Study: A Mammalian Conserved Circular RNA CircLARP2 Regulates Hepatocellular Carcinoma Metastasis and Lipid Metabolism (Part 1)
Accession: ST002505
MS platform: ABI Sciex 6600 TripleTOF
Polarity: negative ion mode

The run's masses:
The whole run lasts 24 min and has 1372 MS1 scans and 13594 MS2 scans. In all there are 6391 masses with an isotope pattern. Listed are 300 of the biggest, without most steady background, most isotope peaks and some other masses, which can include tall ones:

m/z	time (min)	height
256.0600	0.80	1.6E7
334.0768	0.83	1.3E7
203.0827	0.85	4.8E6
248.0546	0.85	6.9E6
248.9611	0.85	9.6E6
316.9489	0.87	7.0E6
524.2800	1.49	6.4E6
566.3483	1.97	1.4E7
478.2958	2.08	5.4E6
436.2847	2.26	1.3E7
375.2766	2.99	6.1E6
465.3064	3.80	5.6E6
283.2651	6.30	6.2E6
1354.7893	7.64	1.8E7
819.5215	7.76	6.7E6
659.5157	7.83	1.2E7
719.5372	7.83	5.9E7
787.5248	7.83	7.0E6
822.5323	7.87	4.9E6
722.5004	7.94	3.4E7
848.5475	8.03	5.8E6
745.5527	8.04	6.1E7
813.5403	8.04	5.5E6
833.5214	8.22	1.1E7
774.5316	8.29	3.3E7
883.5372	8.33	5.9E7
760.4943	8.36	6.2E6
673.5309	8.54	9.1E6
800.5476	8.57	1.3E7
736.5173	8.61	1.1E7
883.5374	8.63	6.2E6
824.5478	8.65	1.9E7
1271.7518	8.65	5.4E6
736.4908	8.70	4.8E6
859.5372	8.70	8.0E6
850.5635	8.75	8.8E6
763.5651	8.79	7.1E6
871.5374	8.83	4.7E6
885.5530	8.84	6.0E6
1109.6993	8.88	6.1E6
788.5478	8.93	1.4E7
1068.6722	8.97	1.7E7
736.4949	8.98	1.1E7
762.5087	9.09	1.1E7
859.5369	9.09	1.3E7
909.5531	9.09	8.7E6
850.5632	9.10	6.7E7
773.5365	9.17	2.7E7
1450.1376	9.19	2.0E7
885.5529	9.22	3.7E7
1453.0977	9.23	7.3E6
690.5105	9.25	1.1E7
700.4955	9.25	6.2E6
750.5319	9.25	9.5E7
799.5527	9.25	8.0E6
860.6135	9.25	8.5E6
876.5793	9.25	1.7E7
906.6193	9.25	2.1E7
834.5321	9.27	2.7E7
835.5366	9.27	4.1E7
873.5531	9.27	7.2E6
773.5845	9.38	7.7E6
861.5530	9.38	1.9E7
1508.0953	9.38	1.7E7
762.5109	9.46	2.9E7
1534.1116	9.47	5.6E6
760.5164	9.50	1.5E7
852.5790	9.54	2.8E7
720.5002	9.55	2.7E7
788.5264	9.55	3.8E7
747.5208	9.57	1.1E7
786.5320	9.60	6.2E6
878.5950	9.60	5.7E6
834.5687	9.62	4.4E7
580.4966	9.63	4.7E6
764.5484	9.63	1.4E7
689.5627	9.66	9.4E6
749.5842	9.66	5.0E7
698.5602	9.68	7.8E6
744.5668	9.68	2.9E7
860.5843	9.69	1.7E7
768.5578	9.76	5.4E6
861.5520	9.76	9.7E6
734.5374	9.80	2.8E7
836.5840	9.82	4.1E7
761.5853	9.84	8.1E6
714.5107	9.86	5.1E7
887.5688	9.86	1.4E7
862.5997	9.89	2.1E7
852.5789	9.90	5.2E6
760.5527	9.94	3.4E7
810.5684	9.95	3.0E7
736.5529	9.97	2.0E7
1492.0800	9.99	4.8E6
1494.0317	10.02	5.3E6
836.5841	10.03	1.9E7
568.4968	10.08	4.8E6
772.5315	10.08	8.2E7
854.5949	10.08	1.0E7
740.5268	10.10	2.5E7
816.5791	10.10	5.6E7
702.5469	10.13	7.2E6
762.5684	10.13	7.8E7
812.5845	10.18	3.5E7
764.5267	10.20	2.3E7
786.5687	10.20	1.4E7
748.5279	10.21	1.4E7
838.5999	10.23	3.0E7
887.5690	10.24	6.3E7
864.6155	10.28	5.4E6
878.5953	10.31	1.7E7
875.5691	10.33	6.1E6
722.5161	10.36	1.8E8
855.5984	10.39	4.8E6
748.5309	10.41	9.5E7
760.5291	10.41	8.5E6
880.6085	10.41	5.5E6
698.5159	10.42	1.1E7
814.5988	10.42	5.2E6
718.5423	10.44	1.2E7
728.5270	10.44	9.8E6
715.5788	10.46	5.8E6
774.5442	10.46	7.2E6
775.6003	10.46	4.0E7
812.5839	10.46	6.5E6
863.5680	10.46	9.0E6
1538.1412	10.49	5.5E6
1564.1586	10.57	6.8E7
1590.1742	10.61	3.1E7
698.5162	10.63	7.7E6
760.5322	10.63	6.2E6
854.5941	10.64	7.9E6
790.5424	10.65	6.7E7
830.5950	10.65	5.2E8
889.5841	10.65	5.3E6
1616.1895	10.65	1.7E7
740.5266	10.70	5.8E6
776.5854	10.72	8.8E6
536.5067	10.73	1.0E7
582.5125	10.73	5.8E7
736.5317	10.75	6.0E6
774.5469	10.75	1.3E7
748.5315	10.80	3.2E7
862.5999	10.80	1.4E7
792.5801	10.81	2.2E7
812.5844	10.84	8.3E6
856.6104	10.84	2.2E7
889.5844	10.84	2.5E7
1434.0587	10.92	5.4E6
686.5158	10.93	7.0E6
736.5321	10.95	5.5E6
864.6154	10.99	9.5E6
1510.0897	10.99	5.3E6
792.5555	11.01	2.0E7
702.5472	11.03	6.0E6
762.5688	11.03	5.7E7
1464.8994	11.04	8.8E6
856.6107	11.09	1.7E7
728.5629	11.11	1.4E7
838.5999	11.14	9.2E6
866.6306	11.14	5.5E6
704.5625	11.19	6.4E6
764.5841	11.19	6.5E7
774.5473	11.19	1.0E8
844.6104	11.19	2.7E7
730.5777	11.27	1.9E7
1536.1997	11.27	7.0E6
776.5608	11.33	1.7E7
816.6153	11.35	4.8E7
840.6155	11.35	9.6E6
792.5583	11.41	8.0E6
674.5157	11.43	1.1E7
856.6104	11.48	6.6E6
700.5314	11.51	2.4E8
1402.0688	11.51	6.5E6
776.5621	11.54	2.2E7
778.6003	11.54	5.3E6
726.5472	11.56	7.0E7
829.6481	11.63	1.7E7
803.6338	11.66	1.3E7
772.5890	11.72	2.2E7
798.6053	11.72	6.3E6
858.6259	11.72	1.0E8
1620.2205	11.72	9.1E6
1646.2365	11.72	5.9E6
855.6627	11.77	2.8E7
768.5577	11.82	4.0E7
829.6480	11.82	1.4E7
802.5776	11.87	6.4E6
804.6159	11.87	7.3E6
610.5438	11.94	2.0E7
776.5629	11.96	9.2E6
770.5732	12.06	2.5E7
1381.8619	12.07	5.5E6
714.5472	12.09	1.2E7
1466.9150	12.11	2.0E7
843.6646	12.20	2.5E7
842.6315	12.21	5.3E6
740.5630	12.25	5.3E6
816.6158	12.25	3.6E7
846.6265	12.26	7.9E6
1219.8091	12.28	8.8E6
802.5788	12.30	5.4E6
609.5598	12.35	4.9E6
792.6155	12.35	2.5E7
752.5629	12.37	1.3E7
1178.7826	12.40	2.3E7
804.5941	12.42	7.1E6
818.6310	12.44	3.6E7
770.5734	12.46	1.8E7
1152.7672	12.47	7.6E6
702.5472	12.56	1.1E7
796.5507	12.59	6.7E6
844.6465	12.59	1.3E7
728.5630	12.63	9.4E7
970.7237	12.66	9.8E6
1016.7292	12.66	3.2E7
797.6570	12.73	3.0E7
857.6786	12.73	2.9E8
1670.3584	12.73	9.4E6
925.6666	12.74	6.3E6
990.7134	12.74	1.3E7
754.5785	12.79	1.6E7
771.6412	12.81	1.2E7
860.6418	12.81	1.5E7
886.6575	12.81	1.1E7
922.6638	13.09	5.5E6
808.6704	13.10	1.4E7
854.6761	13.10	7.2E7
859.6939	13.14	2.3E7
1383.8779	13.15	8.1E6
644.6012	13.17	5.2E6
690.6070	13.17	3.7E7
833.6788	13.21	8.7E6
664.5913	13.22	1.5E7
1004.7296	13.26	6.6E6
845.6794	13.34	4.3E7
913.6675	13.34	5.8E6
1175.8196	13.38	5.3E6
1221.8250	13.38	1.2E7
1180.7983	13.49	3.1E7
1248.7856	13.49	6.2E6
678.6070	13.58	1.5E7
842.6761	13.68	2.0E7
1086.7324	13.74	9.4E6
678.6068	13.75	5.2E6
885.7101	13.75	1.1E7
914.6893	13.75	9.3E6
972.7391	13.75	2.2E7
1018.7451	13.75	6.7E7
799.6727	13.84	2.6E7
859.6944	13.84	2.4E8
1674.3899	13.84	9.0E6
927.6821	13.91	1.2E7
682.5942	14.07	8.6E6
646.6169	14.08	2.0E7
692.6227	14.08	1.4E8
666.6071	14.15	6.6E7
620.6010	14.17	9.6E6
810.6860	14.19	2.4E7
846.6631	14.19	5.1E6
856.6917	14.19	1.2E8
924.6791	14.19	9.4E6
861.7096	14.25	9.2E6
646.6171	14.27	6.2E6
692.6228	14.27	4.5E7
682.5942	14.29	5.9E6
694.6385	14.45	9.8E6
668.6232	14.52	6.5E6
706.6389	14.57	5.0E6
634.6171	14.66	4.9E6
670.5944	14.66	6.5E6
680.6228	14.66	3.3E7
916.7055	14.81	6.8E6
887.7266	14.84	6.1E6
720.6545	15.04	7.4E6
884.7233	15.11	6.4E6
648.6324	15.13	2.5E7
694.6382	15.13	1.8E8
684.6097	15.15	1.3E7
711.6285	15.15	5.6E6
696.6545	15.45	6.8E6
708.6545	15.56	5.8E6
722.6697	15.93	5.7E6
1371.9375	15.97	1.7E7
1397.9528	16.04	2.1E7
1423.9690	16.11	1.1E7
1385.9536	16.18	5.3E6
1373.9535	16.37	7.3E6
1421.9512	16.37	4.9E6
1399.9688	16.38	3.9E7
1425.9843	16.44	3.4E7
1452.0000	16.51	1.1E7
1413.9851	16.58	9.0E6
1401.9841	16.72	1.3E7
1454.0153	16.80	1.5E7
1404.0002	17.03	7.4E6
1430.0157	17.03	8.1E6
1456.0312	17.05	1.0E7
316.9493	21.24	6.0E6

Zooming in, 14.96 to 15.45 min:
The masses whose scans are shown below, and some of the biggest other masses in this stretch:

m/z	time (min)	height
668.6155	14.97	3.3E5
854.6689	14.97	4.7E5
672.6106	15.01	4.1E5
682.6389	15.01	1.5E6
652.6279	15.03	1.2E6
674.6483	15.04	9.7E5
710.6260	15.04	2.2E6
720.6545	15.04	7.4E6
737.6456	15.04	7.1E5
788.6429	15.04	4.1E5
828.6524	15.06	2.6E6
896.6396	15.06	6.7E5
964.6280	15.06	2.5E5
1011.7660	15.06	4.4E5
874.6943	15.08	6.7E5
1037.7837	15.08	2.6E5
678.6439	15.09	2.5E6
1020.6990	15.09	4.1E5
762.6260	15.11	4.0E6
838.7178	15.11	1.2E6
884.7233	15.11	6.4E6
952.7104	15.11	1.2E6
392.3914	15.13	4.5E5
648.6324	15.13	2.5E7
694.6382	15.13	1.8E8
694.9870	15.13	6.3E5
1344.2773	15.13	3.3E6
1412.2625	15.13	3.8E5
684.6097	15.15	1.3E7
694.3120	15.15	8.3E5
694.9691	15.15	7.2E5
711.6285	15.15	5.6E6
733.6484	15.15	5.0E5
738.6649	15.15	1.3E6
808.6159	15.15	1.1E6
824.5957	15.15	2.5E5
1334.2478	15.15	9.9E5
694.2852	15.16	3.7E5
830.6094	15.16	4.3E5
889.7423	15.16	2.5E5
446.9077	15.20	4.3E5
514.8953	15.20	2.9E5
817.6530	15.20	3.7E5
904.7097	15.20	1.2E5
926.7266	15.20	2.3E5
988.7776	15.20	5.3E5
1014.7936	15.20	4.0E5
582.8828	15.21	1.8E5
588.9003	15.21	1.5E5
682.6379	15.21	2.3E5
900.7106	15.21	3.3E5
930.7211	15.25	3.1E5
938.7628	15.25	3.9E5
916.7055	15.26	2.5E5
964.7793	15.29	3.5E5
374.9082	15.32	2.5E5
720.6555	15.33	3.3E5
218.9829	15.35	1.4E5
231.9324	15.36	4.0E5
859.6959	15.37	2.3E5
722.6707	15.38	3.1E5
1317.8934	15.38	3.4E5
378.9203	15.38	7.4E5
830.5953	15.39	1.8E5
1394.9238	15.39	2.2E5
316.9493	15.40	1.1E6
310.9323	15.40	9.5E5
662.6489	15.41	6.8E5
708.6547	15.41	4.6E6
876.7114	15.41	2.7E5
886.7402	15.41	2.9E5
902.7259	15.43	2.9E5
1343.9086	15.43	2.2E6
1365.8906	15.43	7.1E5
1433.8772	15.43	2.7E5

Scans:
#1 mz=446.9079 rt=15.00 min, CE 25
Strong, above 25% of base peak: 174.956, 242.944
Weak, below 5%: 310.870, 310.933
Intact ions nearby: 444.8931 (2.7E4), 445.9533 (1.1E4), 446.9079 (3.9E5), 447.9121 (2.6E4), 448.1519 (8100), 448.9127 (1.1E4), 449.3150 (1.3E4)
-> Reads as inorganic or metal-containing ion.

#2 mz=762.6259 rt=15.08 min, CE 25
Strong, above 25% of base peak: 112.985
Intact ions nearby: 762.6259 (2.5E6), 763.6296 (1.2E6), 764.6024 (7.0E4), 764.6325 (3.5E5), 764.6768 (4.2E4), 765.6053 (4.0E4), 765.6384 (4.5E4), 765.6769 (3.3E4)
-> The ion is C44H85NNaO7-. Another ion of the same compound would help confirm this.

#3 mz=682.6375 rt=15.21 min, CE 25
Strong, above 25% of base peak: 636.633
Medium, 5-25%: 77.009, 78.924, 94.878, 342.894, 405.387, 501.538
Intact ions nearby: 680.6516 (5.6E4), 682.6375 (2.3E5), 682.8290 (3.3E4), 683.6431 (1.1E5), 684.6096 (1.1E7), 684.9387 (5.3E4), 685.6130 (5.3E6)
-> The ion is C42H84NO5-. Class: Sphingolipids.

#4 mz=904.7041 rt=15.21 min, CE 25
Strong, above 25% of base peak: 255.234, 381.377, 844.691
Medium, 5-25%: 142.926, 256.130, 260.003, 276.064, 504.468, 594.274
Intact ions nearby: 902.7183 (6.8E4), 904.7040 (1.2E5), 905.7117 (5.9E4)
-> Best ion formula, uncertain: C50H99NO10P-.

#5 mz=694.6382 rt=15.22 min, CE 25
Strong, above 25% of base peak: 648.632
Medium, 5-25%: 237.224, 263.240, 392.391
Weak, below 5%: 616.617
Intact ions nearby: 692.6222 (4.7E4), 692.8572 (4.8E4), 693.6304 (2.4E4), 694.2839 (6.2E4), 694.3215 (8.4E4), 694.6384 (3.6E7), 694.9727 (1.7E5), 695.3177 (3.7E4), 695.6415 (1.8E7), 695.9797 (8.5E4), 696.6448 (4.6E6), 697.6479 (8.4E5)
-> The ion is C43H84NO5-. Class: Sphingolipids.

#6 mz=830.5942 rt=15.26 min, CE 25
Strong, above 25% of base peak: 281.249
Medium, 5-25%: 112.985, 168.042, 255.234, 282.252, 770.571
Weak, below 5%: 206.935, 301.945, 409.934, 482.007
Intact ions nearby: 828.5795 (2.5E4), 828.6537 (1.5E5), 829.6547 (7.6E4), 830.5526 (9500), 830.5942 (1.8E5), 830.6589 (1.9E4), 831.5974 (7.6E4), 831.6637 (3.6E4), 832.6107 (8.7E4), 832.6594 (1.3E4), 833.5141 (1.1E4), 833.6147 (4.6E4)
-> Fragments: 770.571 C43H81NO8P-, 281.249 C18H33O2-, 255.234 C16H31O2-. [M+HCOO]- of PC 18:1_18:1, C44H84NO8P (rule-based lipid annotation).

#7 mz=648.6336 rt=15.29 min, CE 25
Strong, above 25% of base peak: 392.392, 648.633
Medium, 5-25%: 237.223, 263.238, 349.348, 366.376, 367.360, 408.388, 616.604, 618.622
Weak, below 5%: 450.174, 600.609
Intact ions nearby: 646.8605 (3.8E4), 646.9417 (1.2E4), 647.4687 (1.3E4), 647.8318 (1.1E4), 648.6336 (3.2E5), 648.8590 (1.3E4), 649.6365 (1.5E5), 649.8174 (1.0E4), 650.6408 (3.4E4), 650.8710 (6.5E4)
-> Elutes with scan 5, and together they fit one molecule, C42H83NO3, as [M+HCOO]- there and [M-H]- here. C42H83NO3, [M-H]-: Cer 42:1;O2 or an isomer (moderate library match). Class: ceramide.

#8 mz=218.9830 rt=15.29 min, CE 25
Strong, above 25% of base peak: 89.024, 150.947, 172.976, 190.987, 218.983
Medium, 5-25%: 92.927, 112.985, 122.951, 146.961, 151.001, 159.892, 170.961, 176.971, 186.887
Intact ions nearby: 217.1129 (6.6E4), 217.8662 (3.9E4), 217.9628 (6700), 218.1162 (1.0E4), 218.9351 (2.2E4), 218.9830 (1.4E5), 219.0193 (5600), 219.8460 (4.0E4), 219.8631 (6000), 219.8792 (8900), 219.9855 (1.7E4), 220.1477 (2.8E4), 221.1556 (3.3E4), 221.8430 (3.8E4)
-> Reads as inorganic or metal-containing ion.

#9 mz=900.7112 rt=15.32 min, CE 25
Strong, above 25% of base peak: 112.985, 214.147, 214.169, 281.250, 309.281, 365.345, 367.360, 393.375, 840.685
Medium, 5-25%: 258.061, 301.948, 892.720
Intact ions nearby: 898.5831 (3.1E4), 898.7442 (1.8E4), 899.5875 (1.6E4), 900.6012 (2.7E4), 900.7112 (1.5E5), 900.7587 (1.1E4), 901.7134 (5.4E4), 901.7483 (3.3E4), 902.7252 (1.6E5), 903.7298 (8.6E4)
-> Likely formula C50H98NO7P ([M+HCOO]-, ion C51H99NO9P-).

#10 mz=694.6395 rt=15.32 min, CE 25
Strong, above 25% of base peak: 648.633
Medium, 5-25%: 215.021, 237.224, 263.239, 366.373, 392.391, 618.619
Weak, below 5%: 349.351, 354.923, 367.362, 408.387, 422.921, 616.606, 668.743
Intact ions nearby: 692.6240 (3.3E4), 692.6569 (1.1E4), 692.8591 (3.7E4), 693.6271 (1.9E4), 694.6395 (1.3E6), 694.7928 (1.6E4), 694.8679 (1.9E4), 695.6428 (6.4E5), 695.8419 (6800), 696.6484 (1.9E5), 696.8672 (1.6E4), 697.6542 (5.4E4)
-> Comes out with scan 7, and together they fit one molecule, C42H83NO3, as [M-H]- there and [M+HCOO]- here. That would make the ion C43H84NO5-.

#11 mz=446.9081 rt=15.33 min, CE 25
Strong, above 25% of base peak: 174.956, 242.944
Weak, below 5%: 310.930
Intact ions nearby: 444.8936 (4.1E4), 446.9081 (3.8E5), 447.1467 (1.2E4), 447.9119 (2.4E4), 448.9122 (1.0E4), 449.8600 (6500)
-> Reads as inorganic or metal-containing ion.

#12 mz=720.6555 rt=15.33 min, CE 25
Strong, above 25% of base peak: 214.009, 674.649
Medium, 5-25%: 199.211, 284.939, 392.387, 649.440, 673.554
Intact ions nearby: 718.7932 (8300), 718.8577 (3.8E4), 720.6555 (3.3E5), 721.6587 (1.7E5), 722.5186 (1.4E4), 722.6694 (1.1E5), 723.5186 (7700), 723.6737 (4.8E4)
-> Mass differences fit CH2O2 to 674.649. Best ion formula, uncertain: C45H86NO5-. This scan alone may not settle the call.

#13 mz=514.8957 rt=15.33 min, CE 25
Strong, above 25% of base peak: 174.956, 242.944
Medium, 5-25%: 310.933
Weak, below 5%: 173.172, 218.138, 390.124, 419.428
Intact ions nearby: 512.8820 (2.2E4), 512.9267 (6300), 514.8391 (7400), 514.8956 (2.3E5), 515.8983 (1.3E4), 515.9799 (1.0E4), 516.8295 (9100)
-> Reads as inorganic or metal-containing ion.

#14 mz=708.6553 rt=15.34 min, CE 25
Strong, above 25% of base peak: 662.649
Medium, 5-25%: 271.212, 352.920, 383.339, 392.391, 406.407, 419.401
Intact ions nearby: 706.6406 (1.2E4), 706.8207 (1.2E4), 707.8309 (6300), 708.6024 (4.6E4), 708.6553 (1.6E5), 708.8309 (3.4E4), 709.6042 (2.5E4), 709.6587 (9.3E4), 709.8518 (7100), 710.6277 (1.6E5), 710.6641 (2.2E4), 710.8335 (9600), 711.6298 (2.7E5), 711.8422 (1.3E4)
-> Mass differences fit CH2O2 to 662.649. Best ion formula, uncertain: C44H86NO5-. This scan alone may not settle the call.

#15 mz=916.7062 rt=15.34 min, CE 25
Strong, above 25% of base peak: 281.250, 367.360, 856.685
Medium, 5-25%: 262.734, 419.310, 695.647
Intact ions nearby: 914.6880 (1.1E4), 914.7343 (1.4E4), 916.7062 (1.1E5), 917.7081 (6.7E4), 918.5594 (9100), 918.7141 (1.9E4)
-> Fragments are those of a phosphatidylcholine. Mass fits PC 18:1_24:0, C50H98NO8P, as [M+HCOO]-.

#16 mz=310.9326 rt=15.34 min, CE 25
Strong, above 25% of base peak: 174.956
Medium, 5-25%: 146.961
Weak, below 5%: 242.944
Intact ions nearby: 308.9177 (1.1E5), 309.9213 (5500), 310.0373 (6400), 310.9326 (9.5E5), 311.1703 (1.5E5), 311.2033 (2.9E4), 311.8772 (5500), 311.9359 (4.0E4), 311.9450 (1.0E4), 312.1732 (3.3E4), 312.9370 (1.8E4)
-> Reads as inorganic or metal-containing ion.

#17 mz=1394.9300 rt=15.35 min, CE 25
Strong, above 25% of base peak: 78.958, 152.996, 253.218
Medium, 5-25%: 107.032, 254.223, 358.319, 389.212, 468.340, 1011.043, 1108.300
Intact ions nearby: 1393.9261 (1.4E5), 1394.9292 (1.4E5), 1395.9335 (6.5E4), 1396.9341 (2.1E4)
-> A weak lead: CL 68:7, C77H136O17P2, [M-H]-. What was isolated is the M+1 isotope of that ion.

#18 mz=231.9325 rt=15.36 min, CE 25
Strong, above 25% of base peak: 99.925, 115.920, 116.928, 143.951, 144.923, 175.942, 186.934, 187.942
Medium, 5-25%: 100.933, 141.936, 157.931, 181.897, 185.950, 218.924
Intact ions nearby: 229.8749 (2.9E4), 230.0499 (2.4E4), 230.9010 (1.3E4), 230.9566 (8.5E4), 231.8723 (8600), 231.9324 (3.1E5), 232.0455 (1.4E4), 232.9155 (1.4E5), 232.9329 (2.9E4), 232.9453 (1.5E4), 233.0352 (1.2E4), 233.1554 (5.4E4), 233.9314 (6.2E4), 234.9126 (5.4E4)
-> Reads as inorganic or metal-containing ion.

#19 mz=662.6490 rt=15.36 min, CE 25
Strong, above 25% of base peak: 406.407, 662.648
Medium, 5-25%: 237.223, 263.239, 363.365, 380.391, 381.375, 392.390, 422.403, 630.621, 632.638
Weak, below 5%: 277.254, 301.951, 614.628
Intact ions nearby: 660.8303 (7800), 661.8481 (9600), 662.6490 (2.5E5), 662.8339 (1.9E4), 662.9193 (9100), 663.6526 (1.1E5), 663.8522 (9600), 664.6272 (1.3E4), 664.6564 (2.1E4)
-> The ion is C43H84NO3-. Class: Sphingolipids.

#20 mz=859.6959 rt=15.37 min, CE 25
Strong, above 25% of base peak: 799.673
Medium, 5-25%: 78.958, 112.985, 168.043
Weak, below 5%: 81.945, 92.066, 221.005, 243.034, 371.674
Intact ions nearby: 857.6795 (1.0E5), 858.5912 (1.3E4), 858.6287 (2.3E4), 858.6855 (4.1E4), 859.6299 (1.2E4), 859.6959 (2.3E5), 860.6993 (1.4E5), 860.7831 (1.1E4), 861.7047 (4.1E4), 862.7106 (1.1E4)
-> Fragments: 799.673 C46H92N2O6P-, 168.043 C4H11NO4P-. Level 3: SM 42:1;O2 | C47H95N2O6P | [M+HCOO]-. Sum composition; the individual chains are not resolved.

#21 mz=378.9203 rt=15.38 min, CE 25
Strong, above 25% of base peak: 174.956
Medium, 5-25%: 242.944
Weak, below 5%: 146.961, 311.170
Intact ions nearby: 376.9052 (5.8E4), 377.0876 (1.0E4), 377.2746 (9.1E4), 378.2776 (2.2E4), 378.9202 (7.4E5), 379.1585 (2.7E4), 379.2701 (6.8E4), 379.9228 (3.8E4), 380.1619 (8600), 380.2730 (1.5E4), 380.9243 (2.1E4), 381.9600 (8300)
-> Reads as inorganic or metal-containing ion.

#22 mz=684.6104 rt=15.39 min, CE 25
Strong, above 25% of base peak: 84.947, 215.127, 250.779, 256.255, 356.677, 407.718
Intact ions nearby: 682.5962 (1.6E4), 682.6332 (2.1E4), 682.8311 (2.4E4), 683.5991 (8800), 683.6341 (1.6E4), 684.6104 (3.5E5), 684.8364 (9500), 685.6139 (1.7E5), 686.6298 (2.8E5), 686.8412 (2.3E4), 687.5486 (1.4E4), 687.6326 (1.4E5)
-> Elutes with scan 7, and the two masses fit one molecule, C42H83NO3, as [M-H]- there and [M+Cl]- here. Without that clue: Reads as inorganic or metal-containing ion.

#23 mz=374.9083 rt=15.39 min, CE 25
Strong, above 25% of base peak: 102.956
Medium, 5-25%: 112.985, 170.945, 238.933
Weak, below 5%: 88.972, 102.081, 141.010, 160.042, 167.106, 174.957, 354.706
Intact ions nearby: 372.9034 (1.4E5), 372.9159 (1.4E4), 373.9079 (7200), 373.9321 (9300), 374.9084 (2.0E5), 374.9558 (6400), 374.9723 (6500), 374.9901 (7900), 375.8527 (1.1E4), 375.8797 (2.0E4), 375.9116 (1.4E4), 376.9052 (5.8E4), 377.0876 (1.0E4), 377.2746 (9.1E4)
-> Reads as salt cluster ion (C5H5O10ClNa5-).

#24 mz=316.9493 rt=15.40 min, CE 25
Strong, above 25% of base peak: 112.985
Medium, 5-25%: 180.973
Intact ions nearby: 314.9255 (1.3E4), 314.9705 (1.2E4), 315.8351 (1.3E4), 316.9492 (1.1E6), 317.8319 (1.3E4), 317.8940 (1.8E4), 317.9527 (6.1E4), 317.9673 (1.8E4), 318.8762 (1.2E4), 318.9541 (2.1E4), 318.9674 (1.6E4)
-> Reads as inorganic or metal-containing ion.

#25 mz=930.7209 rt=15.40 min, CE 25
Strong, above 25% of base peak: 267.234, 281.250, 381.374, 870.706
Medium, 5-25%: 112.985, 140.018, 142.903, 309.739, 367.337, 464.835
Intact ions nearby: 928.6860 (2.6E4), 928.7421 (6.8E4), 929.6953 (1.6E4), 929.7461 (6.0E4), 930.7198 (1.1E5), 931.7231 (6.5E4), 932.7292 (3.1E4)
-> Peaks explained: 381.374 C25H49O2-, 367.337 C27H43-, 281.250 C18H33O2-, 267.234 C17H31O2-. A weak lead: PC 43:1, C51H100NO8P, [M+HCOO]-.

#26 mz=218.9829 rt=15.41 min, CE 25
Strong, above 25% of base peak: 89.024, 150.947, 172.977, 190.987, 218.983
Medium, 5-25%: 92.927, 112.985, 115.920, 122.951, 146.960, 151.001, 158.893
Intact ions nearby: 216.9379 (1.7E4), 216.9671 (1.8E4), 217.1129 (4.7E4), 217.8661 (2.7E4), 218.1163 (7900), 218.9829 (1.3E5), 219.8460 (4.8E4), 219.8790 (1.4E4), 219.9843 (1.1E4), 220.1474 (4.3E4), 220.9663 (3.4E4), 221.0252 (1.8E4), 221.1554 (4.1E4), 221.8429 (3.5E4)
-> Reads as inorganic or metal-containing ion.

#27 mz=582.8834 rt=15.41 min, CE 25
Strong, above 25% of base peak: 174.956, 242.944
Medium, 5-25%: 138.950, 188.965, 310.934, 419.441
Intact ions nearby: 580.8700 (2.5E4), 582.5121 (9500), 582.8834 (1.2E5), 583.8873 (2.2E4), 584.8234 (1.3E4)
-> Reads as inorganic or metal-containing ion.

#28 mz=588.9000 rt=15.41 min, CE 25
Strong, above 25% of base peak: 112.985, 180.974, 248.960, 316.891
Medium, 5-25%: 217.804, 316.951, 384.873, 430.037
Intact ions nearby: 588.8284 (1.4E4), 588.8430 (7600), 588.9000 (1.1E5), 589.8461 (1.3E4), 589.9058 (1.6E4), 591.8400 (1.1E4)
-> Reads as inorganic or metal-containing ion.

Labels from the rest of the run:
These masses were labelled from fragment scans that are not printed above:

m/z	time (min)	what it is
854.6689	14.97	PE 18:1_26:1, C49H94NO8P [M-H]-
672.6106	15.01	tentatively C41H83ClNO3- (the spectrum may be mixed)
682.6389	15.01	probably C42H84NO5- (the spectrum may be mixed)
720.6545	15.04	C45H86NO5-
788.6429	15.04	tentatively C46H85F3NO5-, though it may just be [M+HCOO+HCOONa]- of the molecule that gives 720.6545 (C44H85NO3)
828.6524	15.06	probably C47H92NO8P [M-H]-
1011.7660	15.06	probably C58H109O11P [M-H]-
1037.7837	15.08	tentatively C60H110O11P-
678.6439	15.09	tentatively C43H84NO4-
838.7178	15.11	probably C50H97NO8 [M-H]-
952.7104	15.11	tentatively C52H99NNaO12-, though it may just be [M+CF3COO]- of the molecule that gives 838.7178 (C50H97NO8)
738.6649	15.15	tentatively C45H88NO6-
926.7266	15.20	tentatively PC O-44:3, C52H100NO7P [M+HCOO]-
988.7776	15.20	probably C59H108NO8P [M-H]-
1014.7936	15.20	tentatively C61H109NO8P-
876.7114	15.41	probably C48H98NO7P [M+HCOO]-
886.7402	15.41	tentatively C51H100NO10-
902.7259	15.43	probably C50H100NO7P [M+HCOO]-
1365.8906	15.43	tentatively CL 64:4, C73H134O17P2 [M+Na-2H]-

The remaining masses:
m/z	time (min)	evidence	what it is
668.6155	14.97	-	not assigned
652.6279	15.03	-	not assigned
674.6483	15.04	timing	probably [M-H]- of the molecule that gives 720.6545 (C44H85NO3)
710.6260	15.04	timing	probably [M+Cl]- of the molecule that gives 720.6545 (C44H85NO3)
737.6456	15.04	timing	probably [M+NO3]- of the molecule that gives 720.6545 (C44H85NO3)
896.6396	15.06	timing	probably [M-H+HCOONa]- of the molecule that gives 828.6524 (C47H92NO8P)
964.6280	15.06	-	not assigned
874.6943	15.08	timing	probably [M+Cl]- of the molecule that gives 838.7178 (C50H97NO8)
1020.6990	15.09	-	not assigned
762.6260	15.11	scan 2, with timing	probably C44H85NNaO7-, though it may just be [M+CF3COO]- of the molecule that gives 648.6324 (tentatively Cer 42:1;O2 or an isomer)
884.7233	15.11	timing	probably [M+HCOO]- of the molecule that gives 838.7178 (C50H97NO8)
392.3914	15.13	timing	probably an in-source fragment of the molecule that gives 648.6324 (tentatively Cer 42:1;O2 or an isomer)
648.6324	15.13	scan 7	tentatively Cer 42:1;O2 or an isomer, C42H83NO3 [M-H]-
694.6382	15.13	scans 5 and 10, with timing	probably [M+HCOO]- of the molecule that gives 648.6324 (tentatively Cer 42:1;O2 or an isomer)
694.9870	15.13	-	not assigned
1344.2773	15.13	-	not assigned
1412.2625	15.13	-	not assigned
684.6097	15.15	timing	probably [M+Cl]- of the molecule that gives 648.6324 (tentatively Cer 42:1;O2 or an isomer)
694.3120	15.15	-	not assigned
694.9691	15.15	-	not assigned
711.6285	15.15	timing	probably [M+NO3]- of the molecule that gives 648.6324 (tentatively Cer 42:1;O2 or an isomer)
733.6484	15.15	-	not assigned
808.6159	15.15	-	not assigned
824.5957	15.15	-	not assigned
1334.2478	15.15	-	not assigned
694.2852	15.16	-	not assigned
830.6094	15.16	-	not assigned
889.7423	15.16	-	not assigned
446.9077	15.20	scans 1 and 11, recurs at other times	probably an inorganic or metal-containing ion (perhaps background, or a peak's tail)
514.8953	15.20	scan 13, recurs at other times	probably an inorganic or metal-containing ion (perhaps background, or a peak's tail)
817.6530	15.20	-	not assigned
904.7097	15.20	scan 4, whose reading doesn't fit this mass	not assigned
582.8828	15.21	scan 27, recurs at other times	probably an inorganic or metal-containing ion (perhaps background, or a peak's tail)
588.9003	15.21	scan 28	probably an inorganic or metal-containing ion
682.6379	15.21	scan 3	C42H84NO5-
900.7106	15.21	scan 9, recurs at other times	probably C50H98NO7P [M+HCOO]- (perhaps background, or a peak's tail)
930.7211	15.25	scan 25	tentatively PC 43:1, C51H100NO8P [M+HCOO]-
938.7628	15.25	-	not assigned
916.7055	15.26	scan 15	PC 18:1_24:0, C50H98NO8P [M+HCOO]-
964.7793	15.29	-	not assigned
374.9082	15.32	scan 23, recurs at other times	probably a salt cluster ion (perhaps background, or a peak's tail)
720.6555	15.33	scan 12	tentatively C45H86NO5-
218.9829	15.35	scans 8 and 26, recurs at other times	probably an inorganic or metal-containing ion (perhaps background, or a peak's tail)
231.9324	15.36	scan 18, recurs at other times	probably an inorganic or metal-containing ion (perhaps background, or a peak's tail)
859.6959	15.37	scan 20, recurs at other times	SM 42:1;O2, C47H95N2O6P [M+HCOO]- (perhaps background, or a peak's tail)
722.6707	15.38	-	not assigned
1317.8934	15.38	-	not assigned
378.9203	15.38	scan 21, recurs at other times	probably an inorganic or metal-containing ion (perhaps background, or a peak's tail)
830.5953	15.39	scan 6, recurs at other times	PC 18:1_18:1, C44H84NO8P [M+HCOO]- (perhaps background, or a peak's tail)
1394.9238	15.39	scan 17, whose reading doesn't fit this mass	not assigned
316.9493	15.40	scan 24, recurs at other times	probably an inorganic or metal-containing ion (perhaps background, or a peak's tail)
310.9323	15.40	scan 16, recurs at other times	probably an inorganic or metal-containing ion (perhaps background, or a peak's tail)
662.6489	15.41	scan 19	C43H84NO3-
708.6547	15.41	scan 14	tentatively C44H86NO5-
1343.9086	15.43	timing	probably [M-H]- of the molecule that gives 1365.8906 (tentatively CL 64:4)
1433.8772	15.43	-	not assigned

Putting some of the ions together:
- At 15.04 min, 4 masses probably come from one molecule, C44H85NO3: 720.6545 [M+HCOO]-, 674.6483 [M-H]-, 710.6260 [M+Cl]- and 737.6456 [M+NO3]-.
- At 15.06 min, 2 masses probably come from one molecule, C47H92NO8P: 828.6524 [M-H]- and 896.6396 [M-H+HCOONa]-.
- At 15.11 min, 3 masses probably come from one molecule, C50H97NO8: 838.7178 [M-H]-, 884.7233 [M+HCOO]- and 874.6943 [M+Cl]-.
- At 15.13 min, 5 masses probably come from one molecule, tentatively Cer 42:1;O2 or an isomer (C42H83NO3): 648.6324 [M-H]-, 694.6382 [M+HCOO]-, 684.6097 [M+Cl]-, 711.6285 [M+NO3]- and 392.3914 fragment.
- At 15.43 min, 2 masses probably come from one molecule, tentatively CL 64:4 (C73H134O17P2): 1365.8906 [M+Na-2H]- and 1343.9086 [M-H]-.